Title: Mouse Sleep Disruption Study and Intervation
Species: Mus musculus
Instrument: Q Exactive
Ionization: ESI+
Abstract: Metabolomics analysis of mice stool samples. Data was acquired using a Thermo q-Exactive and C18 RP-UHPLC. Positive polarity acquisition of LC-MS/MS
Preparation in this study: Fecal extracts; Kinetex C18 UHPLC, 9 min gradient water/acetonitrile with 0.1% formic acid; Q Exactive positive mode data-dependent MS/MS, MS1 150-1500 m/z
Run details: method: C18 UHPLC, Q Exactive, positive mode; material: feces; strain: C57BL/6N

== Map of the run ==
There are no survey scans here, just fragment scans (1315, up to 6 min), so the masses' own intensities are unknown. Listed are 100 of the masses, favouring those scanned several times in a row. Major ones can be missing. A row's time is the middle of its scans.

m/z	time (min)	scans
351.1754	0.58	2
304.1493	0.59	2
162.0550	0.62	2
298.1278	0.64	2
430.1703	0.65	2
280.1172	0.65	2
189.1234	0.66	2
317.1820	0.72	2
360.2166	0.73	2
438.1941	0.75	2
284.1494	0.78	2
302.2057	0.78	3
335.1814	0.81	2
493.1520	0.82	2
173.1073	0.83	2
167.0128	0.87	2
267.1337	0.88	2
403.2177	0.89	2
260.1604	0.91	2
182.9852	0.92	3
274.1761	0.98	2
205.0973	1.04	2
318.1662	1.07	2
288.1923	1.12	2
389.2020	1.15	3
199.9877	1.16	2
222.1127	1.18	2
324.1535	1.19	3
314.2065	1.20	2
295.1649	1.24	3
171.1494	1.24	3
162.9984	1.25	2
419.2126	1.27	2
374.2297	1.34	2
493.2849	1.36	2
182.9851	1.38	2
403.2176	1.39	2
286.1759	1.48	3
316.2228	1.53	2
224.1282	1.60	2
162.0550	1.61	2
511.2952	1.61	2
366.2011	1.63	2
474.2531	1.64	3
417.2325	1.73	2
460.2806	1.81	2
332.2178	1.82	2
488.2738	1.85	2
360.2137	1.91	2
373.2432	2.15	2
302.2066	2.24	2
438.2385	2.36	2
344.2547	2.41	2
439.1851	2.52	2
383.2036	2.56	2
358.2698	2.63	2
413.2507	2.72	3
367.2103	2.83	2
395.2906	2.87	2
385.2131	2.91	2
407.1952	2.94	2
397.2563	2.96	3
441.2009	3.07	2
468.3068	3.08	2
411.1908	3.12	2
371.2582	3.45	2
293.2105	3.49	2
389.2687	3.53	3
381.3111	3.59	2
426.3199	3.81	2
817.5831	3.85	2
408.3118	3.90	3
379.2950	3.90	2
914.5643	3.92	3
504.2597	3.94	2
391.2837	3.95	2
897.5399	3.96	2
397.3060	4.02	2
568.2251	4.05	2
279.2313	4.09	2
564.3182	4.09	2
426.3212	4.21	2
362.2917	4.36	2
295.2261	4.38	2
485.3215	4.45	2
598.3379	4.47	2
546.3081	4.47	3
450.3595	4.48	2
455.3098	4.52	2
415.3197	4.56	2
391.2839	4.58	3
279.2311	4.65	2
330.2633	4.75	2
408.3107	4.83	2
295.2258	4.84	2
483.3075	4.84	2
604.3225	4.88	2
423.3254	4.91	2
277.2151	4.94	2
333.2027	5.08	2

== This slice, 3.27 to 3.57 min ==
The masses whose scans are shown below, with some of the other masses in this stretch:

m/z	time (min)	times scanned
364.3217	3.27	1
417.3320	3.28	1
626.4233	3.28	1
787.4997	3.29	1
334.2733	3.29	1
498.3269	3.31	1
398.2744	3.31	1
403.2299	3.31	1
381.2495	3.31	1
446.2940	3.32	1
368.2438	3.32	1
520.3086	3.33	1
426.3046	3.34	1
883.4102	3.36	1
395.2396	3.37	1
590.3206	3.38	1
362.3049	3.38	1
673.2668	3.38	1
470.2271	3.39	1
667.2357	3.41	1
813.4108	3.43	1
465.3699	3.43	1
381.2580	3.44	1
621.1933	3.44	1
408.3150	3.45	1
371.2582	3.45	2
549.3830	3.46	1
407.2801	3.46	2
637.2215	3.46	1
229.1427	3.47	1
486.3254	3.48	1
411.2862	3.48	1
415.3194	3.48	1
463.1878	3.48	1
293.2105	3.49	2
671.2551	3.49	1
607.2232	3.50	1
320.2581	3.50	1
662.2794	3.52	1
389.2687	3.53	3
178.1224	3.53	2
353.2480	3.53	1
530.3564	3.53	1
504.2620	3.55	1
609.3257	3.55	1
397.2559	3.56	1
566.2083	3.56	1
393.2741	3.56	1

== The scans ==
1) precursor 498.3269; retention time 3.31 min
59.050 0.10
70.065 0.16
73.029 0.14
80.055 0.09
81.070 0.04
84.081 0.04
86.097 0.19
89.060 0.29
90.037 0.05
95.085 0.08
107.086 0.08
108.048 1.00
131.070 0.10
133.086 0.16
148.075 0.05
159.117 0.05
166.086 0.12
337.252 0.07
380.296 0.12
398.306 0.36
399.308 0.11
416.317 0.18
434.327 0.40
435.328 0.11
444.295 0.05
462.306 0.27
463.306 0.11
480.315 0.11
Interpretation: Ion C27H48NO5S+, likely [M+H]+ of C27H47NO5S; structure open.
Ranked candidates for C27H47NO5S [M+H]+: CC(CCC(=O)NCCS(C)=O)C1CCC2C3C(O)CC4CC(O)CCC4(C)C3CC(O)C12C: 17%; CC(CCC(=O)NCCS(C)=O)C1CCC2C3C(O)C(O)C4CC(O)CCC4(C)C3CCC12C (in silico): 12%; none of these: 71%
Peak assignments: m/z 59.050 C3H7O+; m/z 70.065 C4H8N+; m/z 73.029 C3H5O2+; m/z 81.070 C6H9+; m/z 84.081 C5H10N+; m/z 86.097 C5H12N+; m/z 90.037 C3H8NS+; m/z 95.085 C7H11+; m/z 107.086 C8H11+; m/z 108.048 C3H10NOS+; m/z 131.070 C6H11O3+; m/z 148.075 C9H10NO+; m/z 159.117 C12H15+; m/z 166.086 C9H12NO2+; m/z 337.252 C24H33O+; m/z 398.306 C26H40NO2+; m/z 444.295 C27H42NO2S+ (3 H2O lost); m/z 462.306 C27H44NO3S+ (2 H2O lost); m/z 480.315 C27H46NO4S+ (H2O lost)

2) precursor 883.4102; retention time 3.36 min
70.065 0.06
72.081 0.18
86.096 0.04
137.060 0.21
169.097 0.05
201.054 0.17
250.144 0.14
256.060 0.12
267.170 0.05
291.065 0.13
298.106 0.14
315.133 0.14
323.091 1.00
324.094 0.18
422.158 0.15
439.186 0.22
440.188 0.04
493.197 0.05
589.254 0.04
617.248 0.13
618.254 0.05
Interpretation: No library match. Formula: undetermined. Fragments with one fitting formula: 72.081 C4H10N+, 70.065 C4H8N+.

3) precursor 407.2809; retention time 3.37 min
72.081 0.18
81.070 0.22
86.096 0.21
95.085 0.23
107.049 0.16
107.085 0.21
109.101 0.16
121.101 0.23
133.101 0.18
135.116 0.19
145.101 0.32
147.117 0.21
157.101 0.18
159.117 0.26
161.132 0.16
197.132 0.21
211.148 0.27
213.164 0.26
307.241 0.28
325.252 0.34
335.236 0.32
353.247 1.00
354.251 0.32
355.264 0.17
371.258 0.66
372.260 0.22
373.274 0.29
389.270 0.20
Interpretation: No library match. Formula: undetermined. Precursor loses H2O to 389.270, 2 H2O to 371.258. Fragments with one fitting formula: 161.132 C12H17+, 159.117 C12H15+, 157.101 C12H13+, 147.117 C11H15+, 145.101 C11H13+, 135.116 C10H15+, 133.101 C10H13+, 121.101 C9H13+, 109.101 C8H13+, 107.085 C8H11+, 95.085 C7H11+, 86.096 C5H12N+, 81.070 C6H9+, 72.081 C4H10N+. Often a marker: 86.096 (leucine or isoleucine immonium); isomers are possible.

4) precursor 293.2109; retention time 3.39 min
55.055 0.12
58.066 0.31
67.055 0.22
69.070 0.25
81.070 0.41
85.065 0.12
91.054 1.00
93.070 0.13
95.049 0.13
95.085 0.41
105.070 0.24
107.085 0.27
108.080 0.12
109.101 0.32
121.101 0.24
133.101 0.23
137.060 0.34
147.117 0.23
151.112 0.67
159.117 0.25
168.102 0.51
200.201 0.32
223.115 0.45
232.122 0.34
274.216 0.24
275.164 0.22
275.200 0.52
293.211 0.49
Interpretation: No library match. Formula: undetermined. Precursor loses H2O to 275.200. Fragments with one fitting formula: 159.117 C12H15+, 147.117 C11H15+, 133.101 C10H13+, 121.101 C9H13+, 109.101 C8H13+, 107.085 C8H11+, 105.070 C8H9+, 95.085 C7H11+, 93.070 C7H9+, 91.054 C7H7+, 81.070 C6H9+, 69.070 C5H9+, 67.055 C5H7+, 58.066 C3H8N+, 55.055 C4H7+. Often a marker: 91.054 (benzyl or tropylium); isomers are possible.

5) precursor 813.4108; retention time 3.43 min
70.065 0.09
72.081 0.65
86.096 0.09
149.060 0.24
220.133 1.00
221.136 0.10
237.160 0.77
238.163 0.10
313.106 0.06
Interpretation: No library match. Formula: undetermined. Fragments with one fitting formula: 86.096 C5H12N+, 72.081 C4H10N+, 70.065 C4H8N+.

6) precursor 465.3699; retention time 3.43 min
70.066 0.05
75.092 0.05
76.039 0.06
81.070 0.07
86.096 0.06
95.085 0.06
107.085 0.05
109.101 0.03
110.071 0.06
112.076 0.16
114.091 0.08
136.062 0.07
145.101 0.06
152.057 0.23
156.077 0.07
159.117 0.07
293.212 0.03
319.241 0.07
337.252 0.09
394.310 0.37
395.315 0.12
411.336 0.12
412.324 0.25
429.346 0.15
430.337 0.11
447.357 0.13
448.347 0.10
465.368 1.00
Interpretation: [M+H]+ of C27H48N2O4; probably 1,3-diaminopropane-CA, CC(CCC(=O)NCCCN)C1CCC2C3C(O)CC4CC(O)CCC4(C)C3CC(O)C12C or a near isomer.
Ranked candidates: 1,3-diaminopropane-CA, CC(CCC(=O)NCCCN)C1CCC2C3C(O)CC4CC(O)CCC4(C)C3CC(O)C12C as [M+H]+: 11%; CC(CCC(=O)NCCCN)C1CCC2C3C(O)C(O)C4CC(O)CCC4(C)C3CCC12C as [M+H]+ (in silico): 7%; CC(CCC(=O)NC1CC1)C1CCC2C3C(O)CC4CC(O)CCC4(C)C3CC(O)C12C as [M+NH4]+: 5%; none of these: 77%
Peak assignments: m/z 70.066 C4H8N+; m/z 75.092 C3H11N2+; m/z 76.039 C2H6NO2+; m/z 81.070 C6H9+; m/z 86.096 C5H12N+; m/z 95.085 C7H11+; m/z 107.085 C8H11+; m/z 109.101 C8H13+; m/z 112.076 C6H10NO+; m/z 114.091 C6H12NO+; m/z 145.101 C11H13+; m/z 159.117 C12H15+; m/z 293.212 C18H29O3+ (C9H20N2O lost); m/z 319.241 C24H31+; m/z 337.252 C24H33O+; m/z 394.310 C27H40NO+; m/z 411.336 C27H43N2O+ (3 H2O lost); m/z 429.346 C27H45N2O2+ (2 H2O lost); m/z 447.357 C27H47N2O3+ (H2O lost); m/z 465.368 precursor

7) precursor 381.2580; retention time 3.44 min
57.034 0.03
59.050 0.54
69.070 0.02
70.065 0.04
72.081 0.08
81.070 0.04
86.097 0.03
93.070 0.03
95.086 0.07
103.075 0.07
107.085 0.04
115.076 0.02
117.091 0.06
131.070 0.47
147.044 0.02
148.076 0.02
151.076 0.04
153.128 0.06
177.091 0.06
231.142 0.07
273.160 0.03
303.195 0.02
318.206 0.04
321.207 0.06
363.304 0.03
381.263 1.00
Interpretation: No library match. Formula: undetermined. Fragments with one fitting formula: 153.128 C10H17O+, 107.085 C8H11+, 95.086 C7H11+, 93.070 C7H9+, 81.070 C6H9+, 72.081 C4H10N+, 70.065 C4H8N+, 59.050 C3H7O+.

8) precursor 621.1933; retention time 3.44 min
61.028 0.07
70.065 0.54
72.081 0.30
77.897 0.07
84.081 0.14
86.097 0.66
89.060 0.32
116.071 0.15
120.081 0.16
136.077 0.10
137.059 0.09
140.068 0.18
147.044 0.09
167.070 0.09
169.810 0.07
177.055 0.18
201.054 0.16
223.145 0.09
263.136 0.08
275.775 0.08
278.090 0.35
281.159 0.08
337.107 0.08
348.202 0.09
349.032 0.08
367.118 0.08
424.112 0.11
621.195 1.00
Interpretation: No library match. Formula: undetermined. Fragments with one fitting formula: 136.077 C8H10NO+, 120.081 C8H10N+, 116.071 C5H10NO2+, 89.060 C4H9O2+, 86.097 C5H12N+, 84.081 C5H10N+, 72.081 C4H10N+, 70.065 C4H8N+, 61.028 C2H5O2+. Often a marker: 120.081 (phenylalanine immonium), 89.060 (polyethylene glycol unit), 86.097 (leucine or isoleucine immonium); isomers are possible.

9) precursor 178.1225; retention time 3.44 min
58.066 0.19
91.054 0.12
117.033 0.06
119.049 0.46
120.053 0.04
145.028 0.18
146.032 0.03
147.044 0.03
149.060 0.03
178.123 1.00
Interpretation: Ion C11H16NO+, likely [M]+ of C11H16NO; structure open. A better scan would help confirm this.
Ranked candidates for C11H16NO [M]+: (3-formylphenyl)methyl-trimethylazanium, C[N+](C)(C)Cc1cccc(C=O)c1: 23%; trimethyl(phenacyl)azanium, C[N+](C)(C)CC(=O)c1ccccc1: 13%; (2-formylphenyl)methyl-trimethylazanium, C[N+](C)(C)Cc1ccccc1C=O: 8%; (4-formylphenyl)methyl-trimethylazanium, C[N+](C)(C)Cc1ccc(C=O)cc1: 3%; none of these: 53%
Peak assignments: m/z 58.066 C3H8N+ (C8H8O lost); m/z 91.054 C7H7+ (C4H9NO lost); m/z 119.049 C8H7O+ (C3H9N lost); m/z 178.123 precursor

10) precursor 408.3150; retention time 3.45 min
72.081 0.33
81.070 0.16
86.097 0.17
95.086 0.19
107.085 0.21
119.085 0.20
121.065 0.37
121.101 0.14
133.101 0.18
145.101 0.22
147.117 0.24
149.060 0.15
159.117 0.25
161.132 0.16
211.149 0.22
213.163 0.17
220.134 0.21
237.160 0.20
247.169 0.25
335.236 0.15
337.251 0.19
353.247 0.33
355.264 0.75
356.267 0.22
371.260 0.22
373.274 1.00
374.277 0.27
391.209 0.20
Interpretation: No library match. Formula: undetermined. Fragments with one fitting formula: 161.132 C12H17+, 159.117 C12H15+, 147.117 C11H15+, 145.101 C11H13+, 133.101 C10H13+, 121.101 C9H13+, 119.085 C9H11+, 107.085 C8H11+, 95.086 C7H11+, 86.097 C5H12N+, 81.070 C6H9+, 72.081 C4H10N+. Often a marker: 86.097 (leucine or isoleucine immonium); isomers are possible.

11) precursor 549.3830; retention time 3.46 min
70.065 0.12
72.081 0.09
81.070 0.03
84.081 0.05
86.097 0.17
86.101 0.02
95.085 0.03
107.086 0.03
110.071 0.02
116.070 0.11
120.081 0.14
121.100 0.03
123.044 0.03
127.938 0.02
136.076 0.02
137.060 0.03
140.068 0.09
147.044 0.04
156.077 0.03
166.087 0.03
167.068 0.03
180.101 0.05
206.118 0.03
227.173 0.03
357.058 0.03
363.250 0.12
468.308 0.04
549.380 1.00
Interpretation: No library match. Formula: undetermined. Fragments with one fitting formula: 166.087 C9H12NO2+, 120.081 C8H10N+, 116.070 C5H10NO2+, 110.071 C5H8N3+, 107.086 C8H11+, 95.085 C7H11+, 86.097 C5H12N+, 84.081 C5H10N+, 81.070 C6H9+, 72.081 C4H10N+, 70.065 C4H8N+. Often a marker: 120.081 (phenylalanine immonium), 86.097 (leucine or isoleucine immonium), 84.081 (lysine or pipecolate immonium); isomers are possible.

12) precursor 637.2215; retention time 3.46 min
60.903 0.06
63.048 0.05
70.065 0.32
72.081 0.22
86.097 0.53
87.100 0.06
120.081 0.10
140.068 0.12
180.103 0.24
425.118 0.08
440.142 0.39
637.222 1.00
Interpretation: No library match. Formula: undetermined. Fragments with one fitting formula: 120.081 C8H10N+, 86.097 C5H12N+, 72.081 C4H10N+, 70.065 C4H8N+. Often a marker: 120.081 (phenylalanine immonium), 86.097 (leucine or isoleucine immonium), 70.065 (proline immonium); isomers are possible.

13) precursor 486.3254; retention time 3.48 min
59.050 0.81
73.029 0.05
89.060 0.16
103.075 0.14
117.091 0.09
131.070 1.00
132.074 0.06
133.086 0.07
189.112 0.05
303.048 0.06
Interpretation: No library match. Formula candidates: C22H48NO10+ 0.34. Fragments with one fitting formula: 89.060 C4H9O2+, 73.029 C3H5O2+, 59.050 C3H7O+. Often a marker: 89.060 (polyethylene glycol unit); isomers are possible.

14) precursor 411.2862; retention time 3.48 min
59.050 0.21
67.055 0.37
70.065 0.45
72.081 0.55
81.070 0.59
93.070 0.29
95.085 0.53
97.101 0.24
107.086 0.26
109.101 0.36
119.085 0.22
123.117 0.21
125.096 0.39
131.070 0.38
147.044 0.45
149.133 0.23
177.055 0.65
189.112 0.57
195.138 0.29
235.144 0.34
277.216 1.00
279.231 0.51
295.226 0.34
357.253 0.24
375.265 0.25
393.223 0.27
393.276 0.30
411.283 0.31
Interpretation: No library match. Formula: undetermined. Precursor loses H2O to 393.276, 2 H2O to 375.265, 3 H2O to 357.253. Fragments with one fitting formula: 149.133 C11H17+, 123.117 C9H15+, 119.085 C9H11+, 109.101 C8H13+, 107.086 C8H11+, 97.101 C7H13+, 95.085 C7H11+, 93.070 C7H9+, 81.070 C6H9+, 72.081 C4H10N+, 70.065 C4H8N+, 67.055 C5H7+, 59.050 C3H7O+. Often a marker: 70.065 (proline immonium); isomers are possible.

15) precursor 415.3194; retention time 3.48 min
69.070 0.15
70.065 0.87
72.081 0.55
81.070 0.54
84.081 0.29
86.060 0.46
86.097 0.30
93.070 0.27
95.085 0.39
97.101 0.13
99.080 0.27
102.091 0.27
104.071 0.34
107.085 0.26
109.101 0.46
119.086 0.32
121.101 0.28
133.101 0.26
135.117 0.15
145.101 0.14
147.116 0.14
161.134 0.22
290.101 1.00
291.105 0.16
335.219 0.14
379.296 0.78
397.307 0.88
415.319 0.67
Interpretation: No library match. Formula: undetermined. Fragments with one fitting formula: 161.134 C12H17+, 147.116 C11H15+, 145.101 C11H13+, 135.117 C10H15+, 133.101 C10H13+, 121.101 C9H13+, 119.086 C9H11+, 109.101 C8H13+, 107.085 C8H11+, 104.071 C4H10NO2+, 97.101 C7H13+, 95.085 C7H11+, 93.070 C7H9+, 86.097 C5H12N+, 86.060 C4H8NO+, 84.081 C5H10N+, 81.070 C6H9+, 72.081 C4H10N+, 70.065 C4H8N+, 69.070 C5H9+. Often a marker: 86.097 (leucine or isoleucine immonium), 84.081 (lysine or pipecolate immonium), 70.065 (proline immonium); isomers are possible.

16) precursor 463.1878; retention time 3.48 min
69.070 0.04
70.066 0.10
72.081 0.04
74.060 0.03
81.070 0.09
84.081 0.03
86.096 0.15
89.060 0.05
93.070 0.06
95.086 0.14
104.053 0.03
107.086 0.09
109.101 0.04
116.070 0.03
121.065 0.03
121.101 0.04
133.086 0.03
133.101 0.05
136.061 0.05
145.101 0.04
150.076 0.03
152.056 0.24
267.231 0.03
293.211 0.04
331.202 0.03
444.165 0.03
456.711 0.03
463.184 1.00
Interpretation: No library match. Formula: undetermined. Fragments with one fitting formula: 145.101 C11H13+, 133.101 C10H13+, 121.101 C9H13+, 116.070 C5H10NO2+, 109.101 C8H13+, 107.086 C8H11+, 95.086 C7H11+, 93.070 C7H9+, 89.060 C4H9O2+, 86.096 C5H12N+, 84.081 C5H10N+, 81.070 C6H9+, 74.060 C3H8NO+, 72.081 C4H10N+, 70.066 C4H8N+, 69.070 C5H9+. Often a marker: 89.060 (polyethylene glycol unit), 70.066 (proline immonium); isomers are possible.

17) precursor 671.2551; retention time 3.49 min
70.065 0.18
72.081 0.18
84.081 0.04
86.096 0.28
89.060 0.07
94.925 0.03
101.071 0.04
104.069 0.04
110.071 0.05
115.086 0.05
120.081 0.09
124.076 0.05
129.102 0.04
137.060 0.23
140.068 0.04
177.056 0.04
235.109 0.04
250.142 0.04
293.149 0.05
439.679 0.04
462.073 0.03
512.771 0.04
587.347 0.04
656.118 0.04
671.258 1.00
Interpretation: Ion C35H40N2NaO10+, likely [M+Na]+ of C35H40N2O10; structure open. This ion alone may not settle the call.
Peak assignments: m/z 70.065 C4H8N+; m/z 72.081 C4H10N+; m/z 84.081 C5H10N+; m/z 86.096 C5H12N+; m/z 101.071 C4H9N2O+; m/z 104.069 C4H10NO2+; m/z 115.086 C5H11N2O+; m/z 120.081 C8H10N+; m/z 124.076 C7H10NO+; m/z 129.102 C6H13N2O+; m/z 137.060 C8H9O2+; m/z 140.068 C5H11NNaO2+; m/z 177.056 C13H7N+•; m/z 250.142 C12H21NNaO3+; m/z 671.258 precursor

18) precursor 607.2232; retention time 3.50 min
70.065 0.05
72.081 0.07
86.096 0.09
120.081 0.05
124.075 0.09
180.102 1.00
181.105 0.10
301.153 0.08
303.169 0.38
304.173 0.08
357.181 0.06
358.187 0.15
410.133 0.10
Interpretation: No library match. Formula: undetermined. Fragments with one fitting formula: 86.096 C5H12N+, 72.081 C4H10N+.

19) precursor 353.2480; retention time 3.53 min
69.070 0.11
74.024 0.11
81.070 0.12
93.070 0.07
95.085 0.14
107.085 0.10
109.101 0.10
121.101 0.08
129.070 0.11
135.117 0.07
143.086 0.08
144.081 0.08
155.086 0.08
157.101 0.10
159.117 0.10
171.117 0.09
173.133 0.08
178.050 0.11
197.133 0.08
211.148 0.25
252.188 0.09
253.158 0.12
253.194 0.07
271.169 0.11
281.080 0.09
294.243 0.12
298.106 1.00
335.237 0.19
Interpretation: Ion formula probably C24H33O2+. A better scan would help confirm this.

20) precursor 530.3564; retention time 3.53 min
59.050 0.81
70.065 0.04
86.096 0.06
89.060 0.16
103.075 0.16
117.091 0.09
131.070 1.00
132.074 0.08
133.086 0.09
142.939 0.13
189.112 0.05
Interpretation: Ion formula probably C24H52NO11+.
Peak assignments: m/z 59.050 C3H7O+; m/z 89.060 C4H9O2+; m/z 103.075 C5H11O2+; m/z 117.091 C6H13O2+; m/z 131.070 C6H11O3+; m/z 133.086 C6H13O3+; m/z 189.112 C9H17O4+

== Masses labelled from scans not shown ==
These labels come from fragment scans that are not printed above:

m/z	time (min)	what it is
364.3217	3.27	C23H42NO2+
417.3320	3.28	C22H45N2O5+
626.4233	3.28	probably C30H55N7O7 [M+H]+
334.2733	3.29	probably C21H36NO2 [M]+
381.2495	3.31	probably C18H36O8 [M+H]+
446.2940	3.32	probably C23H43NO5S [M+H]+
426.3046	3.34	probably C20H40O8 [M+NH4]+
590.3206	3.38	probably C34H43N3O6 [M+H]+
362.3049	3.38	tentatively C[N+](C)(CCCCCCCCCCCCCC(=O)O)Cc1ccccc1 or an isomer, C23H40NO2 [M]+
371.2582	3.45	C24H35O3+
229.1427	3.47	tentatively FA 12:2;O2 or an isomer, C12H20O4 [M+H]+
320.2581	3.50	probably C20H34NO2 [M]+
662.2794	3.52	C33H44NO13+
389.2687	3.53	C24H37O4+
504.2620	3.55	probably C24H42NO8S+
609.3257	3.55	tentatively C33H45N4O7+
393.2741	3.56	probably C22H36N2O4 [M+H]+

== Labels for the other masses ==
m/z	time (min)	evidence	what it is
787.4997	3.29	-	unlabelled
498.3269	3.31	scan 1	probably C27H47NO5S [M+H]+
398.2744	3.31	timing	probably [M+NH4]+ of the molecule that gives 381.2495 (C18H36O8)
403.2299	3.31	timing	probably [M+Na]+ of the molecule that gives 381.2495 (C18H36O8)
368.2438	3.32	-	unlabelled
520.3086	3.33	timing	probably [M+Na]+ of the molecule that gives 498.3269 (C27H47NO5S)
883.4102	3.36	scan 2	unlabelled
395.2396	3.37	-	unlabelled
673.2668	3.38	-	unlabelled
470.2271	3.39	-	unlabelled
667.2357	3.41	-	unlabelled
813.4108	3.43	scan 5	unlabelled
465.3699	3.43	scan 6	likely 1,3-diaminopropane-CA or an isomer, C27H48N2O4 [M+H]+
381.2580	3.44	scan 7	unlabelled
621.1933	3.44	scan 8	unlabelled
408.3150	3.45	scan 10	unlabelled
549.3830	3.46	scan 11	unlabelled
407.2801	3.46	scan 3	unlabelled
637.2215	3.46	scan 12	unlabelled
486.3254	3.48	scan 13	unlabelled
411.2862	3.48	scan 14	unlabelled
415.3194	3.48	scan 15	unlabelled
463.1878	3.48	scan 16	unlabelled
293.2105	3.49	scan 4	unlabelled
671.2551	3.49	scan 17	probably C35H40N2O10 [M+Na]+
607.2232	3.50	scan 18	unlabelled
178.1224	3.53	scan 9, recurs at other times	probably C11H16NO [M]+ (perhaps background, or a peak's tail)
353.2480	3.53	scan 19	tentatively C24H33O2+
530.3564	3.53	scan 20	tentatively C24H52NO11+
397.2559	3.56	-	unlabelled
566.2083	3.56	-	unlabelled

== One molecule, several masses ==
- At 3.31 min, 2 masses probably come from one molecule, C27H47NO5S: 498.3269 [M+H]+ and 520.3086 [M+Na]+.
- At 3.31 min, 3 masses probably come from one molecule, C18H36O8: 381.2495 [M+H]+, 403.2299 [M+Na]+ and 398.2744 [M+NH4]+.